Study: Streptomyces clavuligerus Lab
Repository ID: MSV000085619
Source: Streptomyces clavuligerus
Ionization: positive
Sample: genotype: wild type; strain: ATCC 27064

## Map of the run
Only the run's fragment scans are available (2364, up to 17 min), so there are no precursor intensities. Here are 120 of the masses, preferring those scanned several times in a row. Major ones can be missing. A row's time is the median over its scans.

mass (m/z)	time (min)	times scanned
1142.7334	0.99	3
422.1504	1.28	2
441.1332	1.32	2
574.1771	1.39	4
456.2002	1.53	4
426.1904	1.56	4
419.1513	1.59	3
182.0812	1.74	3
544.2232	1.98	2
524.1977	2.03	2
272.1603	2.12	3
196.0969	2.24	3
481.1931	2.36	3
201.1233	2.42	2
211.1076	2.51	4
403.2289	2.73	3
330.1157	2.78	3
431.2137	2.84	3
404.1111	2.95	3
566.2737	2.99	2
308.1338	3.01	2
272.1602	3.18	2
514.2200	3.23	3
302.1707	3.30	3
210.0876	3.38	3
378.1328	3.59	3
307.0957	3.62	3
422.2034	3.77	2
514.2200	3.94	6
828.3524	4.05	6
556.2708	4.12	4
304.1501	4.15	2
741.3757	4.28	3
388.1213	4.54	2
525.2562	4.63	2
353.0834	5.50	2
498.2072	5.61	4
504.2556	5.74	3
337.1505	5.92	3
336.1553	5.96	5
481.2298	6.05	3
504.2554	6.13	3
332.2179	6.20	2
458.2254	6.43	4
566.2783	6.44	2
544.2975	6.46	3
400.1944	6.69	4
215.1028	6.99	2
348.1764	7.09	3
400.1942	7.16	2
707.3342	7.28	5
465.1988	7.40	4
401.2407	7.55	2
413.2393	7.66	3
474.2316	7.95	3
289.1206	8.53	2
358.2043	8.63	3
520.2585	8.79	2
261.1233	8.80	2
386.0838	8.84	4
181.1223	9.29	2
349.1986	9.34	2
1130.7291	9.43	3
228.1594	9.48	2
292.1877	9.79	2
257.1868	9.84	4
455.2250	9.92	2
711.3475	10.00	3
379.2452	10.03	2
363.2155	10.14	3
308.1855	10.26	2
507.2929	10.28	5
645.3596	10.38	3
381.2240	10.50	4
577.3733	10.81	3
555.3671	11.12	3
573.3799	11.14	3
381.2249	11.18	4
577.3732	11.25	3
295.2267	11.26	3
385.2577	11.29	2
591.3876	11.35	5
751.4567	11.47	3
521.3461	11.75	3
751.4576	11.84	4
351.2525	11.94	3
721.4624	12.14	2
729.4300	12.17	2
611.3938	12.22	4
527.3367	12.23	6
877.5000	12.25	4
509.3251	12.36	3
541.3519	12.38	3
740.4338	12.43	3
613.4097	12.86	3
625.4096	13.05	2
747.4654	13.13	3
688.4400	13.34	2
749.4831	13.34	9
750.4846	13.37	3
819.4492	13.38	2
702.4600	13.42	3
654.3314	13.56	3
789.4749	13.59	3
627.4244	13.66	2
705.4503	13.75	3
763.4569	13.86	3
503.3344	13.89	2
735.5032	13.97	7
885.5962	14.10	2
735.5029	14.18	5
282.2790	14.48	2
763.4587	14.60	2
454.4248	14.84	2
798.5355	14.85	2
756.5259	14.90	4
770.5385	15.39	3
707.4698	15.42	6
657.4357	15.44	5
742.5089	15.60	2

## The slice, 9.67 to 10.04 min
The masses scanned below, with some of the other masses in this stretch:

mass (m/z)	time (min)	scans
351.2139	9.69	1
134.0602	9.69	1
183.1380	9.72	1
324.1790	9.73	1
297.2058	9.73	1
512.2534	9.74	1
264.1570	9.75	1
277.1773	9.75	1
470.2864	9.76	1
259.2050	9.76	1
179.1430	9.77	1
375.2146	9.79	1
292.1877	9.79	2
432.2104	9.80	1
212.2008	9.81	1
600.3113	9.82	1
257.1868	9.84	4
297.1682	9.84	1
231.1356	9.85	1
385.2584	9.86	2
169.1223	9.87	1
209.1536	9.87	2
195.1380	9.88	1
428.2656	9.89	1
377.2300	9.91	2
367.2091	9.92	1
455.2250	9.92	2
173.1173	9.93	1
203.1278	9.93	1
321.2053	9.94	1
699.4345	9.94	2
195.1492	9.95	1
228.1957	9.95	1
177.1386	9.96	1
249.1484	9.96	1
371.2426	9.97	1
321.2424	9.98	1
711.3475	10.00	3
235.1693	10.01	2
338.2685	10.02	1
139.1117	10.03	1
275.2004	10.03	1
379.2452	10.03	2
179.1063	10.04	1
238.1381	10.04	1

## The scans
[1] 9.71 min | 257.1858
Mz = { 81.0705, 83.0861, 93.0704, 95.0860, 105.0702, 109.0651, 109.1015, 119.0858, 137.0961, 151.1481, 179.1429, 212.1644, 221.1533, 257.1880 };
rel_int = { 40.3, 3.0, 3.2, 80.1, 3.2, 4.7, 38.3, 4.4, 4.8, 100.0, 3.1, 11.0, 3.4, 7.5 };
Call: Likely formula C13H24N2O3 ([M+H]+, ion C13H25N2O3+). This scan alone may not settle the call. Confidence 0.89.
Peak formulas, by exact mass:
81.0705 = C6H9+
95.0860 = C7H11+
109.0651 = C7H9O+
109.1015 = C8H13+
119.0858 = C9H11+
137.0961 = C9H13O+
151.1481 = C11H19+
212.1644 = C12H22NO2+ loss of CH3NO
257.1880 = C13H25N2O3+ precursor

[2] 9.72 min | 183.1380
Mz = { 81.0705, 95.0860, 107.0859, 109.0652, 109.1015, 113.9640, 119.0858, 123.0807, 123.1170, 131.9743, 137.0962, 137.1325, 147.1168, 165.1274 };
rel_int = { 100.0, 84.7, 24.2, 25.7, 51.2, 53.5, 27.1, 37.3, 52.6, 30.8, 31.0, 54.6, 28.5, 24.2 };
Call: Composition C11H19O2+; not identified further. Confidence 1.00.
Peak formulas, by exact mass:
81.0705 = C6H9+
95.0860 = C7H11+ loss of C4H8O2
107.0859 = C8H11+ loss of C3H8O2
109.0652 = C7H9O+ loss of C4H10O
109.1015 = C8H13+ loss of C3H6O2
119.0858 = C9H11+
123.0807 = C8H11O+ loss of C3H8O
123.1170 = C9H15+ loss of C2H4O2
137.0962 = C9H13O+ loss of C2H6O
137.1325 = C10H17+ loss of CH2O2
147.1168 = C11H15+ loss of 2 H2O
165.1274 = C11H17O+ loss of H2O

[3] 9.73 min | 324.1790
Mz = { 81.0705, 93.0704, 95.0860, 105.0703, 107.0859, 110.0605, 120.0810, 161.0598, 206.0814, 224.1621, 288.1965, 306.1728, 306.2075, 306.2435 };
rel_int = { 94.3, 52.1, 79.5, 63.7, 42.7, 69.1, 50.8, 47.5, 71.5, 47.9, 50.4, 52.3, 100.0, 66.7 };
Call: Small ions: 120.0810 C8H10N+, 110.0605 C6H8NO+, 107.0859 C8H11+, 105.0703 C8H9+, 95.0860 C7H11+, 93.0704 C7H9+. Often a marker: 120.0810 (phenylalanine immonium); isomers are possible.

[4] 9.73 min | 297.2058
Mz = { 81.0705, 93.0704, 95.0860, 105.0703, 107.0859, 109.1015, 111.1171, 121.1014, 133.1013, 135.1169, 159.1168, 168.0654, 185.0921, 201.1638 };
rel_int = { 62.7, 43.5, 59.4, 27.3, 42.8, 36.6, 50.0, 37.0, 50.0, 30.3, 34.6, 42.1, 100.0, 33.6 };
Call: Best ion formula, uncertain: C17H29O4+. The call may need more than this one scan. Confidence 0.70.
Peak formulas, by exact mass:
81.0705 = C6H9+
93.0704 = C7H9+
95.0860 = C7H11+
105.0703 = C8H9+
107.0859 = C8H11+
109.1015 = C8H13+
111.1171 = C8H15+
121.1014 = C9H13+
133.1013 = C10H13+
135.1169 = C10H15+
159.1168 = C12H15+
201.1638 = C15H21+

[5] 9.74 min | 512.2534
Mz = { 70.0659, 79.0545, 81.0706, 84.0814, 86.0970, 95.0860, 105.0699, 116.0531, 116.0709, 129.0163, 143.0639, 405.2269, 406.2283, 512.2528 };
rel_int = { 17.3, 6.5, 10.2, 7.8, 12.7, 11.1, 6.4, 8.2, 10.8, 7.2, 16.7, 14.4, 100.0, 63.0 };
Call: Small ions: 116.0709 C5H10NO2+, 105.0699 C8H9+, 95.0860 C7H11+, 84.0814 C5H10N+, 79.0545 C6H7+.

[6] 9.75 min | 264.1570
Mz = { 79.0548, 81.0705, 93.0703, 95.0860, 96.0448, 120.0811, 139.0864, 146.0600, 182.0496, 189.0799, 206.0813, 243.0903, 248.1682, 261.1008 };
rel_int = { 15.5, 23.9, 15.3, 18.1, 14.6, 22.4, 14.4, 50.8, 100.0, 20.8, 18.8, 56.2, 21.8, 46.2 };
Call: Small ions: 96.0448 C5H6NO+, 95.0860 C7H11+, 93.0703 C7H9+, 81.0705 C6H9+.

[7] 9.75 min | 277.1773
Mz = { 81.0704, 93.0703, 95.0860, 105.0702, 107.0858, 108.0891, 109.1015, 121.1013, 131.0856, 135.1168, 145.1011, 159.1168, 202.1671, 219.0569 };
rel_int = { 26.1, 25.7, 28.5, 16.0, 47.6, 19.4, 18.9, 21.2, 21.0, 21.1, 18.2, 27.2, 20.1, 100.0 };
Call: Small ions: 135.1168 C10H15+, 121.1013 C9H13+, 109.1015 C8H13+, 107.0858 C8H11+, 95.0860 C7H11+, 93.0703 C7H9+, 81.0704 C6H9+.

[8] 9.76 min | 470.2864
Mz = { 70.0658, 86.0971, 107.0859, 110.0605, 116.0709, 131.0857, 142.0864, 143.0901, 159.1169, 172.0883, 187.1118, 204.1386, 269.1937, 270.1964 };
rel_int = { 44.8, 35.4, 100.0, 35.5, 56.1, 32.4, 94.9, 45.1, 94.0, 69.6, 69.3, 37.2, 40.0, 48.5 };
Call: Formula candidates: C23H40N3O7+ 0.09. Small ions: 159.1169 C12H15+, 142.0864 C7H12NO2+, 131.0857 C10H11+, 116.0709 C5H10NO2+, 110.0605 C6H8NO+, 107.0859 C8H11+.

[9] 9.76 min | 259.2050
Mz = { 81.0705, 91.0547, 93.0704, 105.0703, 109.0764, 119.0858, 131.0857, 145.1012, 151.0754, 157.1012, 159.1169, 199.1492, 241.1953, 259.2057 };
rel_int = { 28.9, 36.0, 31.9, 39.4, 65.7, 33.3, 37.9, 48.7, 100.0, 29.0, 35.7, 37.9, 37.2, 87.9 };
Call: Mass differences fit H2O to 241.1953. Small ions: 159.1169 C12H15+, 157.1012 C12H13+, 145.1012 C11H13+, 131.0857 C10H11+, 119.0858 C9H11+, 105.0703 C8H9+, 93.0704 C7H9+, 91.0547 C7H7+. Often a marker: 91.0547 (benzyl or tropylium); isomers are possible.

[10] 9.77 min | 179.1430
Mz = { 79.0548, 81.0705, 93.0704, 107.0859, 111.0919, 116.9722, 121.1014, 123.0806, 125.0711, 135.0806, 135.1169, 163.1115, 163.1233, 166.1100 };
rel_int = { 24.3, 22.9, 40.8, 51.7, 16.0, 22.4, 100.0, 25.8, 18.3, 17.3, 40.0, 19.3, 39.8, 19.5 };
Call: Composition C12H19O+; not identified further. Confidence 1.00.
Peak formulas, by exact mass:
79.0548 = C6H7+
81.0705 = C6H9+ loss of C6H10O
93.0704 = C7H9+ loss of C5H10O
107.0859 = C8H11+ loss of C4H8O
121.1014 = C9H13+ loss of C3H6O
123.0806 = C8H11O+ loss of C4H8
135.0806 = C9H11O+ loss of C3H8
135.1169 = C10H15+ loss of C2H4O
163.1115 = C11H15O+ loss of CH4

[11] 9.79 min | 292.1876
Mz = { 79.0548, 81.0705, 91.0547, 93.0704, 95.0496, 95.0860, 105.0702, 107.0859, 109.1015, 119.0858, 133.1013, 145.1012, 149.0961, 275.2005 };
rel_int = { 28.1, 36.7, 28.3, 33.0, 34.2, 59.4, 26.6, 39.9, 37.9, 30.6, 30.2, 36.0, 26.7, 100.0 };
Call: Small ions: 109.1015 C8H13+, 107.0859 C8H11+, 95.0860 C7H11+, 95.0496 C6H7O+, 93.0704 C7H9+, 91.0547 C7H7+. Often a marker: 91.0547 (benzyl or tropylium); isomers are possible.

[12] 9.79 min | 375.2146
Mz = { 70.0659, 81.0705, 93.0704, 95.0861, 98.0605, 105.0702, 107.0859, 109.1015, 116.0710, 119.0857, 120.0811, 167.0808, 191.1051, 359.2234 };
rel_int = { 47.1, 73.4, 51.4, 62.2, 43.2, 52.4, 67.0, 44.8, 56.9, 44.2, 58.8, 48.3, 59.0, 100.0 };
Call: Small ions: 120.0811 C8H10N+, 119.0857 C9H11+, 116.0710 C5H10NO2+, 109.1015 C8H13+, 107.0859 C8H11+, 105.0702 C8H9+, 98.0605 C5H8NO+, 95.0861 C7H11+, 93.0704 C7H9+. Often a marker: 120.0811 (phenylalanine immonium); isomers are possible.

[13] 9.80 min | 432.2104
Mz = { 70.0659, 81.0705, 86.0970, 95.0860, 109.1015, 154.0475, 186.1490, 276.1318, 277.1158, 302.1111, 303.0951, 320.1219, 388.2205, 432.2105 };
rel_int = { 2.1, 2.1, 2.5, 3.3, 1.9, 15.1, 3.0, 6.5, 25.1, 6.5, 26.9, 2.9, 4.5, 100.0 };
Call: Likely formula C20H31N3O6 ([M+Na]+, ion C20H31N3NaO6+). Confidence 0.80.
Peak formulas, by exact mass:
70.0659 = C4H8N+
81.0705 = C6H9+
86.0970 = C5H12N+
95.0860 = C7H11+
109.1015 = C8H13+
154.0475 = C5H9NNaO3+
186.1490 = C10H20NO2+
276.1318 = C12H19N3NaO3+
277.1158 = C12H18N2NaO4+
302.1111 = C13H17N3NaO4+
303.0951 = C13H16N2NaO5+
320.1219 = C13H19N3NaO5+
388.2205 = C19H31N3NaO4+ loss of CO2
432.2105 = C20H31N3NaO6+ precursor

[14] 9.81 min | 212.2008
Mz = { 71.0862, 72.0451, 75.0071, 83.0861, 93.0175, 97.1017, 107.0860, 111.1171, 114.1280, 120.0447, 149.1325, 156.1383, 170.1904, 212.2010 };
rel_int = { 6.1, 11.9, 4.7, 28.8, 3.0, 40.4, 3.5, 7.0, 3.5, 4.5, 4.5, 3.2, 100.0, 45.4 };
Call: Likely formula C13H25NO ([M+H]+, ion C13H26NO+). Confidence 0.91.
Structure candidates for C13H25NO [M+H]+, most likely first:
N-undec-10-enylacetamide, C=CCCCCCCCCCNC(C)=O: 45%
something else: 55%
Peak formulas, by exact mass:
71.0862 = C5H11+
72.0451 = C3H6NO+
83.0861 = C6H11+
97.1017 = C7H13+
111.1171 = C8H15+
149.1325 = C11H17+
170.1904 = C11H24N+ loss of C2H2O
212.2010 = C13H26NO+ precursor

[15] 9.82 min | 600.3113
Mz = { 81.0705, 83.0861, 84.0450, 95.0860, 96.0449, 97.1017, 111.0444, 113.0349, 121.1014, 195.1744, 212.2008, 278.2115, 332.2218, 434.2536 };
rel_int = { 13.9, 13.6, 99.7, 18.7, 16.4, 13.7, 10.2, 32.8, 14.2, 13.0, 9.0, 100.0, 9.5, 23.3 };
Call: Small ions: 121.1014 C9H13+, 113.0349 C4H5N2O2+, 111.0444 C6H7O2+, 97.1017 C7H13+, 96.0449 C5H6NO+, 95.0860 C7H11+.

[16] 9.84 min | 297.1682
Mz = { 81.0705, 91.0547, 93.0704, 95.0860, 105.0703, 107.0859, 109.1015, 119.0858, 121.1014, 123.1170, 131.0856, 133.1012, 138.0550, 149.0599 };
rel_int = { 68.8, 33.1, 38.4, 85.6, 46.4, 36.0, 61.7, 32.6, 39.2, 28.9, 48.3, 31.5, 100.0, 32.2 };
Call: Small ions: 133.1012 C10H13+, 131.0856 C10H11+, 123.1170 C9H15+, 121.1014 C9H13+, 119.0858 C9H11+, 109.1015 C8H13+, 107.0859 C8H11+, 105.0703 C8H9+, 95.0860 C7H11+, 93.0704 C7H9+, 91.0547 C7H7+. Often a marker: 91.0547 (benzyl or tropylium); isomers are possible.

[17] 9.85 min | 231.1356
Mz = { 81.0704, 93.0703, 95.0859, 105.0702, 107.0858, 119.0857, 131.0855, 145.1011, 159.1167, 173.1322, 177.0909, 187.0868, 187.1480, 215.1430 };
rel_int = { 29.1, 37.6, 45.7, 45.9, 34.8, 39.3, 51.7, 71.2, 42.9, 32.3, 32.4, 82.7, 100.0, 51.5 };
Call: Composition C13H20NaO2+; not identified further. This ion alone may not settle the call. Confidence 0.97.
Peak formulas, by exact mass:
81.0704 = C6H9+
93.0703 = C7H9+
95.0859 = C7H11+
105.0702 = C8H9+
107.0858 = C8H11+
119.0857 = C9H11+
131.0855 = C10H11+
145.1011 = C11H13+
159.1167 = C12H15+
173.1322 = C13H17+

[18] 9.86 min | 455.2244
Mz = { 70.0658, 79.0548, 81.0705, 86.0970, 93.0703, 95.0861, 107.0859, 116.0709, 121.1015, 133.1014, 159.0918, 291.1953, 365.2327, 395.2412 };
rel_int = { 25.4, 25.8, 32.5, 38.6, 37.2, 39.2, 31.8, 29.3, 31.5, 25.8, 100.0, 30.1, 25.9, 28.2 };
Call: Formula candidates: C19H31N6O7+ 0.09. Small ions: 159.0918 C10H11N2+, 133.1014 C10H13+, 121.1015 C9H13+, 116.0709 C5H10NO2+, 107.0859 C8H11+, 95.0861 C7H11+, 93.0703 C7H9+, 86.0970 C5H12N+, 79.0548 C6H7+. Often a marker: 159.0918 (tryptophan immonium), 86.0970 (leucine or isoleucine immonium); isomers are possible.

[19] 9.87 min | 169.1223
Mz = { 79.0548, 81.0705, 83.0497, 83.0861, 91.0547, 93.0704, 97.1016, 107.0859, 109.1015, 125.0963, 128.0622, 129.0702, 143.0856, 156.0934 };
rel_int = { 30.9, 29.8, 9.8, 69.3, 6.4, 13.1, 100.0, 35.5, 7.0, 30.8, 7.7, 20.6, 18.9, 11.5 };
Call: Composition C10H17O2+; not identified further. Confidence 1.00.
Peak formulas, by exact mass:
79.0548 = C6H7+ loss of C4H10O2
81.0705 = C6H9+ loss of C4H8O2
83.0497 = C5H7O+ loss of C5H10O
83.0861 = C6H11+ loss of C4H6O2
91.0547 = C7H7+
93.0704 = C7H9+ loss of C3H8O2
97.1016 = C7H13+ loss of C3H4O2
107.0859 = C8H11+ loss of C2H6O2
109.1015 = C8H13+ loss of C2H4O2
125.0963 = C8H13O+ loss of C2H4O

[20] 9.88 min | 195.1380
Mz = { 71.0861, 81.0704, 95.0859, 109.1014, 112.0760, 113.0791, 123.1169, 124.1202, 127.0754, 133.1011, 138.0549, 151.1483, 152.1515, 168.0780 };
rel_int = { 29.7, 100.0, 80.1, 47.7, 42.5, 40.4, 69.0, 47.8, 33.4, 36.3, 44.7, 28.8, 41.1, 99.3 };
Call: Composition C12H19O2+; not identified further. Confidence 1.00.
Peak formulas, by exact mass:
71.0861 = C5H11+
81.0704 = C6H9+
95.0859 = C7H11+
109.1014 = C8H13+ loss of C4H6O2
123.1169 = C9H15+ loss of C3H4O2
127.0754 = C7H11O2+ loss of C5H8
133.1011 = C10H13+ loss of C2H6O2
151.1483 = C11H19+ loss of CO2

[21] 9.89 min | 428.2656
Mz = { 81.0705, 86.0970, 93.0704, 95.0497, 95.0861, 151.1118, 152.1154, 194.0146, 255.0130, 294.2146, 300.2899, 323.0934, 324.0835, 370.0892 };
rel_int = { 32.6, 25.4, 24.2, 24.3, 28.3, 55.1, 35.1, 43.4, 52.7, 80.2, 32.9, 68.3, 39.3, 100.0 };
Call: Small ions: 151.1118 C10H15O+, 95.0861 C7H11+, 95.0497 C6H7O+, 93.0704 C7H9+, 86.0970 C5H12N+. Often a marker: 86.0970 (leucine or isoleucine immonium); isomers are possible.

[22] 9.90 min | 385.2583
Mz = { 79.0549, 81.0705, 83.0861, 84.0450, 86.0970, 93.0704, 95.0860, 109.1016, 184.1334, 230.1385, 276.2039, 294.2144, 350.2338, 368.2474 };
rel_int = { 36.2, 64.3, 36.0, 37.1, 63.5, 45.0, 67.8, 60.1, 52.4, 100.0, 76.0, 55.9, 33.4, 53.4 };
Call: Small ions: 109.1016 C8H13+, 95.0860 C7H11+, 93.0704 C7H9+.

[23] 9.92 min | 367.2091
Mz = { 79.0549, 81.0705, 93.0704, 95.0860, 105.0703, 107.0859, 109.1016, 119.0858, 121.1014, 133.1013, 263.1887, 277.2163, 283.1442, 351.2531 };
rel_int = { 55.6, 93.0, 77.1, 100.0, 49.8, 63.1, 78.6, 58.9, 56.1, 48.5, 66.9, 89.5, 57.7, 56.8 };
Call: Small ions: 133.1013 C10H13+, 121.1014 C9H13+, 119.0858 C9H11+, 109.1016 C8H13+, 107.0859 C8H11+, 105.0703 C8H9+, 95.0860 C7H11+, 93.0704 C7H9+.

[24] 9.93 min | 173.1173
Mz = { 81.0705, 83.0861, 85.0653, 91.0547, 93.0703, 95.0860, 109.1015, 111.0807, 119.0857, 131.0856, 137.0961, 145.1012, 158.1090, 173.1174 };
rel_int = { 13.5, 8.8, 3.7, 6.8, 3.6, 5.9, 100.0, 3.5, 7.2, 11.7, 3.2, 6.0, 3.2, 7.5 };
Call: Composition C9H17O3+; not identified further. Confidence 1.00.
Peak formulas, by exact mass:
81.0705 = C6H9+ loss of C3H8O3
83.0861 = C6H11+ loss of C3H6O3
91.0547 = C7H7+
95.0860 = C7H11+ loss of C2H6O3
109.1015 = C8H13+ loss of CH2O2 + H2O
119.0857 = C9H11+ loss of 3 H2O
173.1174 = C9H17O3+ precursor

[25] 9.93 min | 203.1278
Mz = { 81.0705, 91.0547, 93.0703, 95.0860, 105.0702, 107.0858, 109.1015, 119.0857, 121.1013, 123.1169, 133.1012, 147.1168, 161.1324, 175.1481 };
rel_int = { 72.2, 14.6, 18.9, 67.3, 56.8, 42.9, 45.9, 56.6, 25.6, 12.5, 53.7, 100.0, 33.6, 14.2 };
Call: Likely formula C10H18O4 ([M+H]+, ion C10H19O4+). Confidence 0.82.
Structure candidates for C10H18O4 [M+H]+, most likely first:
Sebacic acid, O=C(O)CCCCCCCCC(=O)O: 7%
Dibutyl oxalate, CCCCOC(=O)C(=O)OCCCC: 3%
something else: 90%
Peak formulas, by exact mass:
81.0705 = C6H9+
91.0547 = C7H7+
93.0703 = C7H9+
95.0860 = C7H11+
105.0702 = C8H9+
107.0858 = C8H11+
109.1015 = C8H13+ loss of C2H6O4
119.0857 = C9H11+
121.1013 = C9H13+
123.1169 = C9H15+ loss of CH4O4

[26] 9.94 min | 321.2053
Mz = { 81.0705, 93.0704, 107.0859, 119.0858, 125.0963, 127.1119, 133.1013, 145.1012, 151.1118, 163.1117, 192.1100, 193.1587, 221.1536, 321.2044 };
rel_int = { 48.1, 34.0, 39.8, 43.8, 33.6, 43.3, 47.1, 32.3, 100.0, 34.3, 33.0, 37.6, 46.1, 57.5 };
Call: Small ions: 163.1117 C11H15O+, 151.1118 C10H15O+, 145.1012 C11H13+, 133.1013 C10H13+, 127.1119 C8H15O+, 125.0963 C8H13O+, 119.0858 C9H11+, 107.0859 C8H11+, 93.0704 C7H9+.

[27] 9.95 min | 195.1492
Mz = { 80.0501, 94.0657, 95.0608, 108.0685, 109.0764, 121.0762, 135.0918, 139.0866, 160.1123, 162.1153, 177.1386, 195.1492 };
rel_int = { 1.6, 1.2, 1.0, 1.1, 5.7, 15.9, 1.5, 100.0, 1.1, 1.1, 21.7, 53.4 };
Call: Composition C11H19N2O+; not identified further. Confidence 1.00. Likely class: Diazines.
Peak formulas, by exact mass:
109.0764 = C6H9N2+ loss of C5H10O
121.0762 = C7H9N2+ loss of C4H10O
139.0866 = C7H11N2O+ loss of C4H8
177.1386 = C11H17N2+ loss of H2O
195.1492 = C11H19N2O+ precursor

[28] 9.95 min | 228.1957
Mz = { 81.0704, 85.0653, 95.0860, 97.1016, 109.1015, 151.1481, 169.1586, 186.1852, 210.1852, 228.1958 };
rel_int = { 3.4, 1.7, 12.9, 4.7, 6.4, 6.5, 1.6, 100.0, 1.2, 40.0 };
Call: Likely formula C13H25NO2 ([M+H]+, ion C13H26NO2+). Confidence 0.96.
Structure candidates for C13H25NO2 [M+H]+, most likely first:
N-(9-methyl-8-oxodecyl)acetamide, CC(=O)NCCCCCCCC(=O)C(C)C: 14%
N-(10-oxoundecyl)acetamide, CC(=O)CCCCCCCCCNC(C)=O: 13%
CCCC(O)CC1CCCC(CC(C)=O)N1: 12%
N-(8-oxoundecyl)acetamide, CCCC(=O)CCCCCCCNC(C)=O: 4%
something else: 57%
Peak formulas, by exact mass:
95.0860 = C7H11+
97.1016 = C7H13+
109.1015 = C8H13+
151.1481 = C11H19+ loss of C2H7NO2
186.1852 = C11H24NO+ loss of C2H2O
228.1958 = C13H26NO2+ precursor

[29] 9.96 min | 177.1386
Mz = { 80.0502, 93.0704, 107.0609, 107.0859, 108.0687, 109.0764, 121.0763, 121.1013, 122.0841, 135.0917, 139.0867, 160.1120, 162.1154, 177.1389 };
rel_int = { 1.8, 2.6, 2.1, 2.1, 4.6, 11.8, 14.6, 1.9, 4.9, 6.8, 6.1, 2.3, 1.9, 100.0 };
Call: Composition C11H17N2+; not identified further. Confidence 0.97.
Peak formulas, by exact mass:
80.0502 = C5H6N+ loss of C6H11N
93.0704 = C7H9+ loss of C4H8N2
107.0609 = C6H7N2+ loss of C5H10
107.0859 = C8H11+ loss of C3H6N2
108.0687 = C6H8N2+•
109.0764 = C6H9N2+ loss of C5H8
121.0763 = C7H9N2+ loss of C4H8
121.1013 = C9H13+ loss of C2H4N2
122.0841 = C7H10N2+•
135.0917 = C8H11N2+ loss of C3H6
160.1120 = C11H14N+ loss of NH3
162.1154 = C10H14N2+•
177.1389 = C11H17N2+ precursor

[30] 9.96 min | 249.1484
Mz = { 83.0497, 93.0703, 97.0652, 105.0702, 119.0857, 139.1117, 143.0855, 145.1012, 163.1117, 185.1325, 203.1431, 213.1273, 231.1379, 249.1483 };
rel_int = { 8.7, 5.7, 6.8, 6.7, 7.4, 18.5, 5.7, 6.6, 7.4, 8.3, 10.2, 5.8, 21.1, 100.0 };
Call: Composition C15H21O3+; not identified further. Confidence 1.00.
Peak formulas, by exact mass:
83.0497 = C5H7O+
93.0703 = C7H9+
97.0652 = C6H9O+
105.0702 = C8H9+
119.0857 = C9H11+
139.1117 = C9H15O+
143.0855 = C11H11+
145.1012 = C11H13+
163.1117 = C11H15O+ loss of C4H6O2
185.1325 = C14H17+ loss of CH2O2 + H2O
203.1431 = C14H19O+ loss of CH2O2
213.1273 = C15H17O+ loss of 2 H2O
231.1379 = C15H19O2+ loss of H2O
249.1483 = C15H21O3+ precursor

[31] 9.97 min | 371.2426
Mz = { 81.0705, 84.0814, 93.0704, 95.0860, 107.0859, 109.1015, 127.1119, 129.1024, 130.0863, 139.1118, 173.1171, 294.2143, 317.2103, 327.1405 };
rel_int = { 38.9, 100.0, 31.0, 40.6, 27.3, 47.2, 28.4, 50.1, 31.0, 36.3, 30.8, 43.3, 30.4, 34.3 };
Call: Mass differences fit 3 H2O to 317.2103. Small ions: 173.1171 C9H17O3+, 139.1118 C9H15O+, 130.0863 C6H12NO2+, 129.1024 C6H13N2O+, 127.1119 C8H15O+, 109.1015 C8H13+, 107.0859 C8H11+, 95.0860 C7H11+, 93.0704 C7H9+, 84.0814 C5H10N+. Often a marker: 84.0814 (lysine or pipecolate immonium); isomers are possible.

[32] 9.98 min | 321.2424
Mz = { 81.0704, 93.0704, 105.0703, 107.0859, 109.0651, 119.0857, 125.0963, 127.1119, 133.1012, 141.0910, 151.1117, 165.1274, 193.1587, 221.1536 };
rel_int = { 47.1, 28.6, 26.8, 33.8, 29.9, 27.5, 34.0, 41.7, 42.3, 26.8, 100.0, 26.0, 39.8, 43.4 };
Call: Likely formula C20H32O3 ([M+H]+, ion C20H33O3+). Confidence 0.75.
Peak formulas, by exact mass:
81.0704 = C6H9+
93.0704 = C7H9+
105.0703 = C8H9+
107.0859 = C8H11+
109.0651 = C7H9O+
119.0857 = C9H11+
125.0963 = C8H13O+
127.1119 = C8H15O+
133.1012 = C10H13+
141.0910 = C8H13O2+
151.1117 = C10H15O+
165.1274 = C11H17O+
193.1587 = C13H21O+
221.1536 = C14H21O2+

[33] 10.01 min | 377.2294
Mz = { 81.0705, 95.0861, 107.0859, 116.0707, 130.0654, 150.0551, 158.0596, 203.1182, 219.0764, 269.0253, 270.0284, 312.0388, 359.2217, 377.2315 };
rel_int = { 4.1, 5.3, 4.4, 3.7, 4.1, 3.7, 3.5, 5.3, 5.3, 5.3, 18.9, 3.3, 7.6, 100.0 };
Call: Small ions: 130.0654 C9H8N+, 116.0707 C5H10NO2+, 107.0859 C8H11+, 95.0861 C7H11+. Often a marker: 130.0654 (indole methylene); isomers are possible.

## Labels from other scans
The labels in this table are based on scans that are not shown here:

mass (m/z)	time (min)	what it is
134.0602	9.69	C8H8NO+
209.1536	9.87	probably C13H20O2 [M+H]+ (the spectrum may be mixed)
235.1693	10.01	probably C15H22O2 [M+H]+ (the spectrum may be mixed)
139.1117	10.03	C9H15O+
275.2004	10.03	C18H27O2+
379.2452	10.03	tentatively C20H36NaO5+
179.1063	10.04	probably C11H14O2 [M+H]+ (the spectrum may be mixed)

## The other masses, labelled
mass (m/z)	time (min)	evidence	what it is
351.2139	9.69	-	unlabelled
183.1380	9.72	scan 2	C11H19O2+
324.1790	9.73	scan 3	unlabelled
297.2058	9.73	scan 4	tentatively C17H29O4+
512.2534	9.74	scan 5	unlabelled
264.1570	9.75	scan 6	unlabelled
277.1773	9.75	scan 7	unlabelled
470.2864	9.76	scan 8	unlabelled
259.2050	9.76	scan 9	unlabelled
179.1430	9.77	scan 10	C12H19O+
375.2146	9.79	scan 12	unlabelled
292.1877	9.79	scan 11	unlabelled
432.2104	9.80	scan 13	probably C20H31N3O6 [M+Na]+
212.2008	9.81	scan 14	probably C13H25NO [M+H]+
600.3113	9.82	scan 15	unlabelled
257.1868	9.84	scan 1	probably C13H24N2O3 [M+H]+
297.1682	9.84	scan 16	unlabelled
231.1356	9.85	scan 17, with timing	probably [M+Na]+ of the molecule that gives 209.1536 (C13H20O2)
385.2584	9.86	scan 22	unlabelled
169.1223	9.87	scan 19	C10H17O2+
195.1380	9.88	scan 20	C12H19O2+
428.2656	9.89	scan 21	unlabelled
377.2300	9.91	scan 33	unlabelled
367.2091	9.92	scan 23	unlabelled
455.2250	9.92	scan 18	unlabelled
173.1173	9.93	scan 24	C9H17O3+
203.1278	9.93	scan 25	probably C10H18O4 [M+H]+
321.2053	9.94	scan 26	unlabelled
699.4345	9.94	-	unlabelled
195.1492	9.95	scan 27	C11H19N2O+
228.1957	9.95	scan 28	probably C13H25NO2 [M+H]+
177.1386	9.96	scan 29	C11H17N2+
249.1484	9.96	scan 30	C15H21O3+
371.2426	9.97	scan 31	unlabelled
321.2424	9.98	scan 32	probably C20H32O3 [M+H]+
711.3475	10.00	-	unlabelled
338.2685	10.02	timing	probably [M+NH4]+ of the molecule that gives 321.2424 (C20H32O3)
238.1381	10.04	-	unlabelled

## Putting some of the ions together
- At 9.87 min, 2 masses probably come from one molecule, C13H20O2: 209.1536 [M+H]+ and 231.1356 [M+Na]+.
- At 9.98 min, 2 masses probably come from one molecule, C20H32O3: 321.2424 [M+H]+ and 338.2685 [M+NH4]+.